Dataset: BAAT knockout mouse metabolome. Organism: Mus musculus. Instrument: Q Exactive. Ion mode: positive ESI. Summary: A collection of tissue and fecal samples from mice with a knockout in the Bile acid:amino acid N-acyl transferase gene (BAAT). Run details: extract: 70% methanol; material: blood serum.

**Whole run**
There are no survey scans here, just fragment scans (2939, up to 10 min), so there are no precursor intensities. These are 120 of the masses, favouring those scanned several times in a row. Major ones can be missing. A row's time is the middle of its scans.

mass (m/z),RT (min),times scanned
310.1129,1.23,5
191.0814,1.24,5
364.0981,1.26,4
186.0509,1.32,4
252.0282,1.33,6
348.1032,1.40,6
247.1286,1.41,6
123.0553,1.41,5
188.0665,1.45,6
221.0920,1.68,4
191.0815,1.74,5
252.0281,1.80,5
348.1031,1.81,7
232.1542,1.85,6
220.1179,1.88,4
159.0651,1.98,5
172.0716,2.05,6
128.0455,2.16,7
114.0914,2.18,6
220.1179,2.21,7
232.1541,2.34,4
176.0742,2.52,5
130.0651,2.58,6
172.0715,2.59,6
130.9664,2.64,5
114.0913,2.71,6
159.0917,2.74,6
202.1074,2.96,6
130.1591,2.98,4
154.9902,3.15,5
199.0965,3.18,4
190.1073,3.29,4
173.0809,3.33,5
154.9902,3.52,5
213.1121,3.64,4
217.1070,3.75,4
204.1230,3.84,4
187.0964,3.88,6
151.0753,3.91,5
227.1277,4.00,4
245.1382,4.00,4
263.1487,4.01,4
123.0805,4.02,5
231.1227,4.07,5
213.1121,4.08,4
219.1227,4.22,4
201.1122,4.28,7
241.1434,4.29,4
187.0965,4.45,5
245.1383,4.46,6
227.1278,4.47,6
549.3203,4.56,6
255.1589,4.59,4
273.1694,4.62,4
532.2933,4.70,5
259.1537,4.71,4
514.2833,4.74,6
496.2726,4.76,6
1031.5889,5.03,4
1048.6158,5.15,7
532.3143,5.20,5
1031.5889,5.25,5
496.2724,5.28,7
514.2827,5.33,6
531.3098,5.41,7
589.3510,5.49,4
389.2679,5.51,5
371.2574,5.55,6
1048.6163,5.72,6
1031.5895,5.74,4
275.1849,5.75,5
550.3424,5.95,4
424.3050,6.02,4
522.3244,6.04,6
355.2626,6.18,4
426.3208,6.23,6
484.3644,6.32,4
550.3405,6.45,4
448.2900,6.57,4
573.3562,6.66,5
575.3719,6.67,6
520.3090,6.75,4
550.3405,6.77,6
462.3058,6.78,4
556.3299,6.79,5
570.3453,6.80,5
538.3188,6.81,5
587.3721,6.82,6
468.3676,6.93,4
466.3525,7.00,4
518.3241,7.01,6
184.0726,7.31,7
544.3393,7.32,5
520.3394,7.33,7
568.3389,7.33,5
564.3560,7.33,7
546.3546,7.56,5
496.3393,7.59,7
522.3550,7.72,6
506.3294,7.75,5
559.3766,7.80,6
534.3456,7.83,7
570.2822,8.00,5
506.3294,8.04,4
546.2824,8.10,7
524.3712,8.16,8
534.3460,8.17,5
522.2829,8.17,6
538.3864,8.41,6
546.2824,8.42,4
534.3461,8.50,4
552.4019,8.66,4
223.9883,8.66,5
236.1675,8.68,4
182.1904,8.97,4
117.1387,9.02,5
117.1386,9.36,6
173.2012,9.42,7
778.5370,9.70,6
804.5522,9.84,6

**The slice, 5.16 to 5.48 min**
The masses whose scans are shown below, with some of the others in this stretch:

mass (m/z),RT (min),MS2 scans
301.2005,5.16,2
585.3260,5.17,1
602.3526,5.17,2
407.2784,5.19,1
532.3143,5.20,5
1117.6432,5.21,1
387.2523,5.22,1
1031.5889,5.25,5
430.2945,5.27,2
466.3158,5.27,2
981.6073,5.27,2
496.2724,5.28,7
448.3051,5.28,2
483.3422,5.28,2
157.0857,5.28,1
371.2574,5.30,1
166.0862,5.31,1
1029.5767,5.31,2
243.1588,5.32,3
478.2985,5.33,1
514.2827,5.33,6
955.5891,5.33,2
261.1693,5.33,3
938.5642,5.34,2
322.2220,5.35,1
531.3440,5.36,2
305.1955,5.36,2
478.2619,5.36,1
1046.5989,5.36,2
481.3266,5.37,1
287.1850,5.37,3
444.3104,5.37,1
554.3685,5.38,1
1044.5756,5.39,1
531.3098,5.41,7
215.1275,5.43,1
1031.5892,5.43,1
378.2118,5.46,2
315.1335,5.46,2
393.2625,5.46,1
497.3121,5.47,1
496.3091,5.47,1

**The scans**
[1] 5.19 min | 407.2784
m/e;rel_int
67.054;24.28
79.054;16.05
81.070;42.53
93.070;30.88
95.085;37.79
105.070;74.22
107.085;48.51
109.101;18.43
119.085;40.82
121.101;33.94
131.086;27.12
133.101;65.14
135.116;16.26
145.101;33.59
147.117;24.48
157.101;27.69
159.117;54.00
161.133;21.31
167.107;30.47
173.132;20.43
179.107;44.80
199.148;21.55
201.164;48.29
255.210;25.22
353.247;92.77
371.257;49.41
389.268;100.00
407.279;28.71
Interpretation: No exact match. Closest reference: Deoxycholic acid, CC(CCC(=O)O)C1CCC2C3CCC4CC(O)CCC4(C)C3CC(O)C12C ([M+H-H2O]+ 375.2894), shifted by +31.9898 (+O2). Ion formula C24H39O5+. The formula is firmer than the structure.

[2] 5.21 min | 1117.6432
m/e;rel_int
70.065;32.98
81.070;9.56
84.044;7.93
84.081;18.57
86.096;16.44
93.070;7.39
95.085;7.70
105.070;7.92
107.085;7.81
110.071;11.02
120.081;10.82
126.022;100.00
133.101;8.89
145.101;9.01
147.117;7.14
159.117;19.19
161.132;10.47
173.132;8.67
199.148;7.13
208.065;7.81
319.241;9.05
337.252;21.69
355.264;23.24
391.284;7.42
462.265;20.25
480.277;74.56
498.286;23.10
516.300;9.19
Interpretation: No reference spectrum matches. Formula: undetermined. By mass alone: 159.117 C12H15+, 110.071 C5H8N3+, 86.096 C5H12N+, 84.081 C5H10N+, 70.065 C4H8N+.

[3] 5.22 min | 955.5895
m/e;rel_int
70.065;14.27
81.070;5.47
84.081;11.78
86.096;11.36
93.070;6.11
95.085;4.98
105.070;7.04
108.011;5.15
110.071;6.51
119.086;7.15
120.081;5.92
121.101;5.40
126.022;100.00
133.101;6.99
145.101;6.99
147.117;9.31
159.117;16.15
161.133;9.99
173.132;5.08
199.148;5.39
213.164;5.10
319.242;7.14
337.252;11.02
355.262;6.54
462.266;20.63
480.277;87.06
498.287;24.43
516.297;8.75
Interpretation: C54H87N2O8S2+; most likely C27H43NO4S as [2M+H]+. No structure assigned. This ion alone may not settle the call.

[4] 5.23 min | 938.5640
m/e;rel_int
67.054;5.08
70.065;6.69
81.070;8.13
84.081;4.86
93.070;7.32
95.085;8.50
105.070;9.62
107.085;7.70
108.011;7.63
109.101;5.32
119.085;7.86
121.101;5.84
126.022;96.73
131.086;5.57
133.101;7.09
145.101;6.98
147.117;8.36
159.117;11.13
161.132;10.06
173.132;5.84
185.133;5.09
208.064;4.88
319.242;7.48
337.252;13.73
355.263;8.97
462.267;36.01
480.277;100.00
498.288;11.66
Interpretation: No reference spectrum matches. Formula: undetermined. By mass alone: 161.132 C12H17+, 159.117 C12H15+, 147.117 C11H15+, 105.070 C8H9+, 95.085 C7H11+.

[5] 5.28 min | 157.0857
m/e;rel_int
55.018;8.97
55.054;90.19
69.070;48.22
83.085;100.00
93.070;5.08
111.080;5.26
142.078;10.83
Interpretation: Assigned ions: 83.085 C6H11+, 55.054 C4H7+. Ion formula C8H13O3+; adduct and structure open.

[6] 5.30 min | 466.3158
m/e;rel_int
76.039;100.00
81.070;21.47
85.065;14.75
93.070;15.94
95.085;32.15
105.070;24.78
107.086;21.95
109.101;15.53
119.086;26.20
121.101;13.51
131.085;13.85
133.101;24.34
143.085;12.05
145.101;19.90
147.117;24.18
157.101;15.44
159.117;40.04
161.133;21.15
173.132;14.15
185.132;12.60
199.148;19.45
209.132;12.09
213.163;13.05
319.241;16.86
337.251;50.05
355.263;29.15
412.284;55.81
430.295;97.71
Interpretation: Peaks explained: 430.295 C26H40NO4+, 412.284 C26H38NO3+, 76.039 C2H6NO2+. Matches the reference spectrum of glycocholic acid. Formula C26H43NO6, ion [M+H]+, structure CC(CCC(=O)NCC(=O)O)C1CCC2C3C(O)CC4CC(O)CCC4(C)C3CC(O)C12C. The spectrum does not separate it from glycohyocholic acid (CC(CCC(=O)NCC(=O)O)C1CCC2C3C(O)C(O)C4CC(O)CCC4(C)C3CCC12C). (Lipids and lipid-like molecules > Steroids and steroid derivatives)

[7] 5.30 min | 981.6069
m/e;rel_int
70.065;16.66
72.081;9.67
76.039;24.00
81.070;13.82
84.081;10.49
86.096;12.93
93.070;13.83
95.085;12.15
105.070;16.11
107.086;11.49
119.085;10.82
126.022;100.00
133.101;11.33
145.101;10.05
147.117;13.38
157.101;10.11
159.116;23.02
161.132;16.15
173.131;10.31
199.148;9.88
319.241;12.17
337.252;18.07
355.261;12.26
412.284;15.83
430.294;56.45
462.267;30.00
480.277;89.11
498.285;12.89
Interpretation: Best ion formula, uncertain: C54H90N2NaO8S2+. This ion alone may not settle the call.

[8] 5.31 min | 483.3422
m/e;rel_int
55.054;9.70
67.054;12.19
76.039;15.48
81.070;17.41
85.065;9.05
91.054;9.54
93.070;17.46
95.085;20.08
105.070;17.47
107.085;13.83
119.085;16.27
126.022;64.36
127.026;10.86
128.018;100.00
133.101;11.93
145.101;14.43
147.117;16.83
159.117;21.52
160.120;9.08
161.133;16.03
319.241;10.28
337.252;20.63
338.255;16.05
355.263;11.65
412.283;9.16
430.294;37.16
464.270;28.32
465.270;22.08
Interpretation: Appears at about the same time as scan 6, and together they fit one molecule, C26H43NO6, as [M+H]+ there and [M+NH4]+ here. That would make the ion C26H47N2O6+.

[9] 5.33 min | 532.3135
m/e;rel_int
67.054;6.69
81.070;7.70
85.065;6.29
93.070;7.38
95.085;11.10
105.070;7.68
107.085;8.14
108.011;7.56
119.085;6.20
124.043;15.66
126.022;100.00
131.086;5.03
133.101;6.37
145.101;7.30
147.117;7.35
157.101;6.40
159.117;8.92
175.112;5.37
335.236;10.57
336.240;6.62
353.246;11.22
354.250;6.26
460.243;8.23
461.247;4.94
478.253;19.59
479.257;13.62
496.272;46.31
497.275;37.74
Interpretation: C26H47N2O7S+; most likely C26H43NO7S as [M+NH4]+. No structure assigned. Class: Steroids and steroid derivatives. The selected precursor is its M+1 isotope peak.

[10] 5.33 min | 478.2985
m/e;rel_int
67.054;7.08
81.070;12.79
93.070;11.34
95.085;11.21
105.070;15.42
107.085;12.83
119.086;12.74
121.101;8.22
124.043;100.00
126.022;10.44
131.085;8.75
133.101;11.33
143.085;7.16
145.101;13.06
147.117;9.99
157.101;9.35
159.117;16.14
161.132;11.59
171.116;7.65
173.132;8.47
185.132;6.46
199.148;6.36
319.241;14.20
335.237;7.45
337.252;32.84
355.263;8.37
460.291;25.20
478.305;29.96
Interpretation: Assigned product ions: 337.252 C24H33O+, 319.241 C24H31+, 159.117 C12H15+, 145.101 C11H13+, 124.043 C3H10NO2S+, 105.070 C8H9+. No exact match. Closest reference: taurohyocholic acid, CC(CCC(=O)NCCS(=O)(=O)O)C1CCC2C3C(O)C(O)C4CC(O)CCC4(C)C3CCC12C ([M+H-2H2O]+ 480.2778), shifted by -1.9793 (+CH2 -O). That gives C27H44NO4S+. The scaffold is a hypothesis.

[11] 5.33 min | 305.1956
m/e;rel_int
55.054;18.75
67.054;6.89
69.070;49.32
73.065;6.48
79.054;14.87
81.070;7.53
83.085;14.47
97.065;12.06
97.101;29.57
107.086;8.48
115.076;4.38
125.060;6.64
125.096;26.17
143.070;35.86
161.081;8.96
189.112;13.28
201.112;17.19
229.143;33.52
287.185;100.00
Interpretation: Tentatively bis(3-hydroxypropyl) nonanedioate, O=C(CCCCCCCC(=O)OCCCO)OCCCO (C15H28O6, [M+H]+).
Possible structures for C15H28O6 [M+H]+ (probability): bis(3-hydroxypropyl) nonanedioate, O=C(CCCCCCCC(=O)OCCCO)OCCCO (0.53) | bis(2-hydroxypropyl) nonanedioate, CC(O)COC(=O)CCCCCCCC(=O)OCC(C)O (0.05) | none of these (0.42)

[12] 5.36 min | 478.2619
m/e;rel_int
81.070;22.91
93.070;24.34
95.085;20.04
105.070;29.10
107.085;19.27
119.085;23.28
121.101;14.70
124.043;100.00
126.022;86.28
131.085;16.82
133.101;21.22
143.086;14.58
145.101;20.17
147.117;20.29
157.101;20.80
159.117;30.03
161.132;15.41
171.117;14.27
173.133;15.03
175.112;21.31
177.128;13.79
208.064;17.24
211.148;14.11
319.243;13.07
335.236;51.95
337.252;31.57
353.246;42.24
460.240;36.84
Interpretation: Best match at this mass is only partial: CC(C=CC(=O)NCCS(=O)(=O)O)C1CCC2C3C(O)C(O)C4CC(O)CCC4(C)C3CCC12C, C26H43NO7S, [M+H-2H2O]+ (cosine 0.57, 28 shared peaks). Ranked ion formulas (unconfirmed): C26H40NO5S+ 0.81. By mass alone: 159.117 C12H15+, 119.085 C9H11+, 105.070 C8H9+, 93.070 C7H9+, 81.070 C6H9+.

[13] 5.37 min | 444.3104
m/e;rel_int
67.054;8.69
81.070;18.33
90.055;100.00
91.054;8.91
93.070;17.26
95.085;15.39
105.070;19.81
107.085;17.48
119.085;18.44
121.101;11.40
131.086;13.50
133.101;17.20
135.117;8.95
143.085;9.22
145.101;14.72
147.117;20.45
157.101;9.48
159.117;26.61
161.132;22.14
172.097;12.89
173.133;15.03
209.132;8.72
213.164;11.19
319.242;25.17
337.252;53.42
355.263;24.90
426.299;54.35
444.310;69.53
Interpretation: C27H42NO4+; most likely C27H45NO6 as [M+H-2H2O]+. No structure assigned. Class: Steroids and steroid derivatives.
Possible structures for C27H45NO6 [M+H-2H2O]+ (probability): Ala-aMCA, CC(NC(=O)CCC(C)C1CCC2C3C(O)C(O)C4CC(O)CCC4(C)C3CCC12C)C(=O)O (in silico) (0.22) | none of these (0.78)

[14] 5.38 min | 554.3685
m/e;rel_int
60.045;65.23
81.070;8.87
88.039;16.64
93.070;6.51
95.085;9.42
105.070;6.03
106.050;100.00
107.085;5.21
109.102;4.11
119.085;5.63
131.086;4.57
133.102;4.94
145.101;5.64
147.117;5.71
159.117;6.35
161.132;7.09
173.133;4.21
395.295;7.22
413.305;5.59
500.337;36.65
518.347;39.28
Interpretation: Assigned ions: 518.347 C30H48NO6+, 106.050 C3H8NO3+. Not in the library, but it fragments like Ser-aMCA (CC(CCC(=O)NC(CO)C(=O)O)C1CCC2C3C(O)C(O)C4CC(O)CCC4(C)C3CCC12C) offset by +58.0419 = +C3H6O. That gives C30H51NO8 ([M+H]+). The link is tentative.

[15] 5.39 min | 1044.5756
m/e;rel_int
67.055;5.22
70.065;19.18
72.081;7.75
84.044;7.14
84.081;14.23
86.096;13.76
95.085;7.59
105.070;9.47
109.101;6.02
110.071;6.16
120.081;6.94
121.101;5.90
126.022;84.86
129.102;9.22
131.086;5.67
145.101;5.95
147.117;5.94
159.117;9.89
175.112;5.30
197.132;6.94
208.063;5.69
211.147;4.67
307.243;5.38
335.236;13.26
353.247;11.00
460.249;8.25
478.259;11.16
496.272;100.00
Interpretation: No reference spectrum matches. Formula: undetermined. By mass alone: 159.117 C12H15+, 105.070 C8H9+, 86.096 C5H12N+, 84.081 C5H10N+, 70.065 C4H8N+.

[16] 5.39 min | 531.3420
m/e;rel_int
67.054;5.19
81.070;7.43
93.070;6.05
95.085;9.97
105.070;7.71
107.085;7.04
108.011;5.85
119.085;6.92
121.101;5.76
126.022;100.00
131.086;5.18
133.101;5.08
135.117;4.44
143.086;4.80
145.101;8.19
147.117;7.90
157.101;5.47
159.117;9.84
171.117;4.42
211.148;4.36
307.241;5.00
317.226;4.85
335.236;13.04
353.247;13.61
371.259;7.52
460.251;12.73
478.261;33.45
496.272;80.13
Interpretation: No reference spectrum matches. Formula: undetermined. By mass alone: 159.117 C12H15+, 147.117 C11H15+, 145.101 C11H13+, 105.070 C8H9+, 95.085 C7H11+.

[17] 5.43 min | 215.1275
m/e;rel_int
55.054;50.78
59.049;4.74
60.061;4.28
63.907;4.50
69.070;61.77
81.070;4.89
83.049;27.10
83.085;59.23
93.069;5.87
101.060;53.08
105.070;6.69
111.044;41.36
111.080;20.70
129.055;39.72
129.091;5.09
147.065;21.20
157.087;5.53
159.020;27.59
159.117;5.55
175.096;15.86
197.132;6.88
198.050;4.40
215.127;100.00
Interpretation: C11H19O4+; most likely C11H18O4 as [M+H]+. No structure assigned.
Possible structures for C11H18O4 [M+H]+ (probability): 1,5-dioxacyclotridecane-6,13-dione, O=C1CCCCCCC(=O)OCCCO1 (0.15) | 3,3-dimethyl-1,5-dioxacycloundecane-6,11-dione, CC1(C)COC(=O)CCCCC(=O)OC1 (0.14) | 1,7-dioxacyclotridecane-8,13-dione, O=C1CCCCC(=O)OCCCCCO1 (0.09) | none of these (0.62)

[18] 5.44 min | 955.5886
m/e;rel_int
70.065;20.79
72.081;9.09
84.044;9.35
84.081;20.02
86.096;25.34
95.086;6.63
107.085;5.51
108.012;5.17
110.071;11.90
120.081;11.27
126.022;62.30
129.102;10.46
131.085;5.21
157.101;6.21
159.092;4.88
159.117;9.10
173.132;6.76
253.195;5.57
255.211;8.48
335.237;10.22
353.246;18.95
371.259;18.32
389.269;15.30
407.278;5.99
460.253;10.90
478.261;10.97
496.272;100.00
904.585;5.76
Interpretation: C54H87N2O8S2+; most likely C27H43NO4S as [2M+H]+. No structure assigned. Class: Steroids and steroid derivatives. This ion alone may not settle the call.

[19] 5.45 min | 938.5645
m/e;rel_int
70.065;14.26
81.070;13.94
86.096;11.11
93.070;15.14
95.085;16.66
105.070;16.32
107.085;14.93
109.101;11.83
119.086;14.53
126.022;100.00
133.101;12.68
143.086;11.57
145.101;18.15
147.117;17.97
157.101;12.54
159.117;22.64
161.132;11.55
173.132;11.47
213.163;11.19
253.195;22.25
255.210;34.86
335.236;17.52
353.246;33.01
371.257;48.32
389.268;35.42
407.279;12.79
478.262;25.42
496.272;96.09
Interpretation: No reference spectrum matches. Formula: undetermined. By mass alone: 159.117 C12H15+, 147.117 C11H15+, 145.101 C11H13+, 105.070 C8H9+, 95.085 C7H11+.

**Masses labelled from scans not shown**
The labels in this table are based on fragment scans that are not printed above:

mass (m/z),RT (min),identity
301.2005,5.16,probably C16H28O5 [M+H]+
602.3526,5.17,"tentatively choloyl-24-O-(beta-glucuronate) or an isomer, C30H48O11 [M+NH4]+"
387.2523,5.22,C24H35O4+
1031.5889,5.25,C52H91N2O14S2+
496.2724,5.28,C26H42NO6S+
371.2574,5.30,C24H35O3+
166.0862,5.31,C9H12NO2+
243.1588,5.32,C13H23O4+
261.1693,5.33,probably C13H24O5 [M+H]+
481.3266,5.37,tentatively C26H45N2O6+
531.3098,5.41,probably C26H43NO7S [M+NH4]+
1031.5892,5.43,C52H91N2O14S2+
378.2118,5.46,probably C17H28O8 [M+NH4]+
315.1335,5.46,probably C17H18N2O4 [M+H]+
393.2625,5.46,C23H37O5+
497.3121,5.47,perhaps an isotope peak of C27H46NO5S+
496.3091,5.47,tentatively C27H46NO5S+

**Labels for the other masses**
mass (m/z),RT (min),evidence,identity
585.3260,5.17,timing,probably [M+H]+ of the molecule that gives 602.3526 (tentatively choloyl-24-O-(beta-glucuronate) or an isomer)
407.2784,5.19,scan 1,C24H39O5+
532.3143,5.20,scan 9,perhaps an isotope peak of C26H47N2O7S+
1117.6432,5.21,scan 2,not assigned
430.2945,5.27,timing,probably [M+H-2H2O]+ of the molecule that gives 466.3158 (putatively glycocholic acid or an isomer)
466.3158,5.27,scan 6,"putatively glycocholic acid or an isomer, C26H43NO6 [M+H]+"
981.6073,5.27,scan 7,tentatively C54H90N2NaO8S2+
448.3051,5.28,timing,probably [M+H-H2O]+ of the molecule that gives 466.3158 (putatively glycocholic acid or an isomer)
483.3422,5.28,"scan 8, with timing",probably [M+NH4]+ of the molecule that gives 466.3158 (putatively glycocholic acid or an isomer)
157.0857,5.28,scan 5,C8H13O3+
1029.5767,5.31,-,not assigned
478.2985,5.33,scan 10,C27H44NO4S+
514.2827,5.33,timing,probably [M+H]+ of the molecule that gives 531.3098 (C26H43NO7S)
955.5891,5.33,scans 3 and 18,probably C27H43NO4S [2M+H]+
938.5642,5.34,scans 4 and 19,not assigned
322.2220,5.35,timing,"probably [M+NH4]+ of the molecule that gives 305.1955 (tentatively bis(3-hydroxypropyl) nonanedioate), usually a lab contaminant"
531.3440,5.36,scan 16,not assigned
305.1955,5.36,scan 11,"tentatively bis(3-hydroxypropyl) nonanedioate, C15H28O6 [M+H]+, usually a lab contaminant"
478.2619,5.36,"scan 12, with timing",probably [M+H-2H2O]+ of the molecule that gives 531.3098 (C26H43NO7S)
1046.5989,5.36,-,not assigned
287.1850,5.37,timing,"probably [M+H-H2O]+ of the molecule that gives 305.1955 (tentatively bis(3-hydroxypropyl) nonanedioate), usually a lab contaminant"
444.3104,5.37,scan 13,probably C27H45NO6 [M+H-2H2O]+
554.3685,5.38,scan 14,probably C30H51NO8 [M+H]+
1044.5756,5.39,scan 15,not assigned
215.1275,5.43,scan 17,probably C11H18O4 [M+H]+

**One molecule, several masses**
- At 5.17 min, 2 masses probably come from one molecule, tentatively choloyl-24-O-(beta-glucuronate) or an isomer (C30H48O11): 602.3526 [M+NH4]+ and 585.3260 [M+H]+.
- At 5.27 min, 4 masses probably come from one molecule, putatively glycocholic acid or an isomer (C26H43NO6): 466.3158 [M+H]+, 483.3422 [M+NH4]+, 448.3051 [M+H-H2O]+ and 430.2945 [M+H-2H2O]+.
- At 5.36 min, 3 masses probably come from one molecule, tentatively bis(3-hydroxypropyl) nonanedioate (C15H28O6), usually a lab contaminant: 305.1955 [M+H]+, 322.2220 [M+NH4]+ and 287.1850 [M+H-H2O]+.
- At 5.41 min, 3 masses probably come from one molecule, C26H43NO7S: 531.3098 [M+NH4]+, 514.2827 [M+H]+ and 478.2619 [M+H-2H2O]+.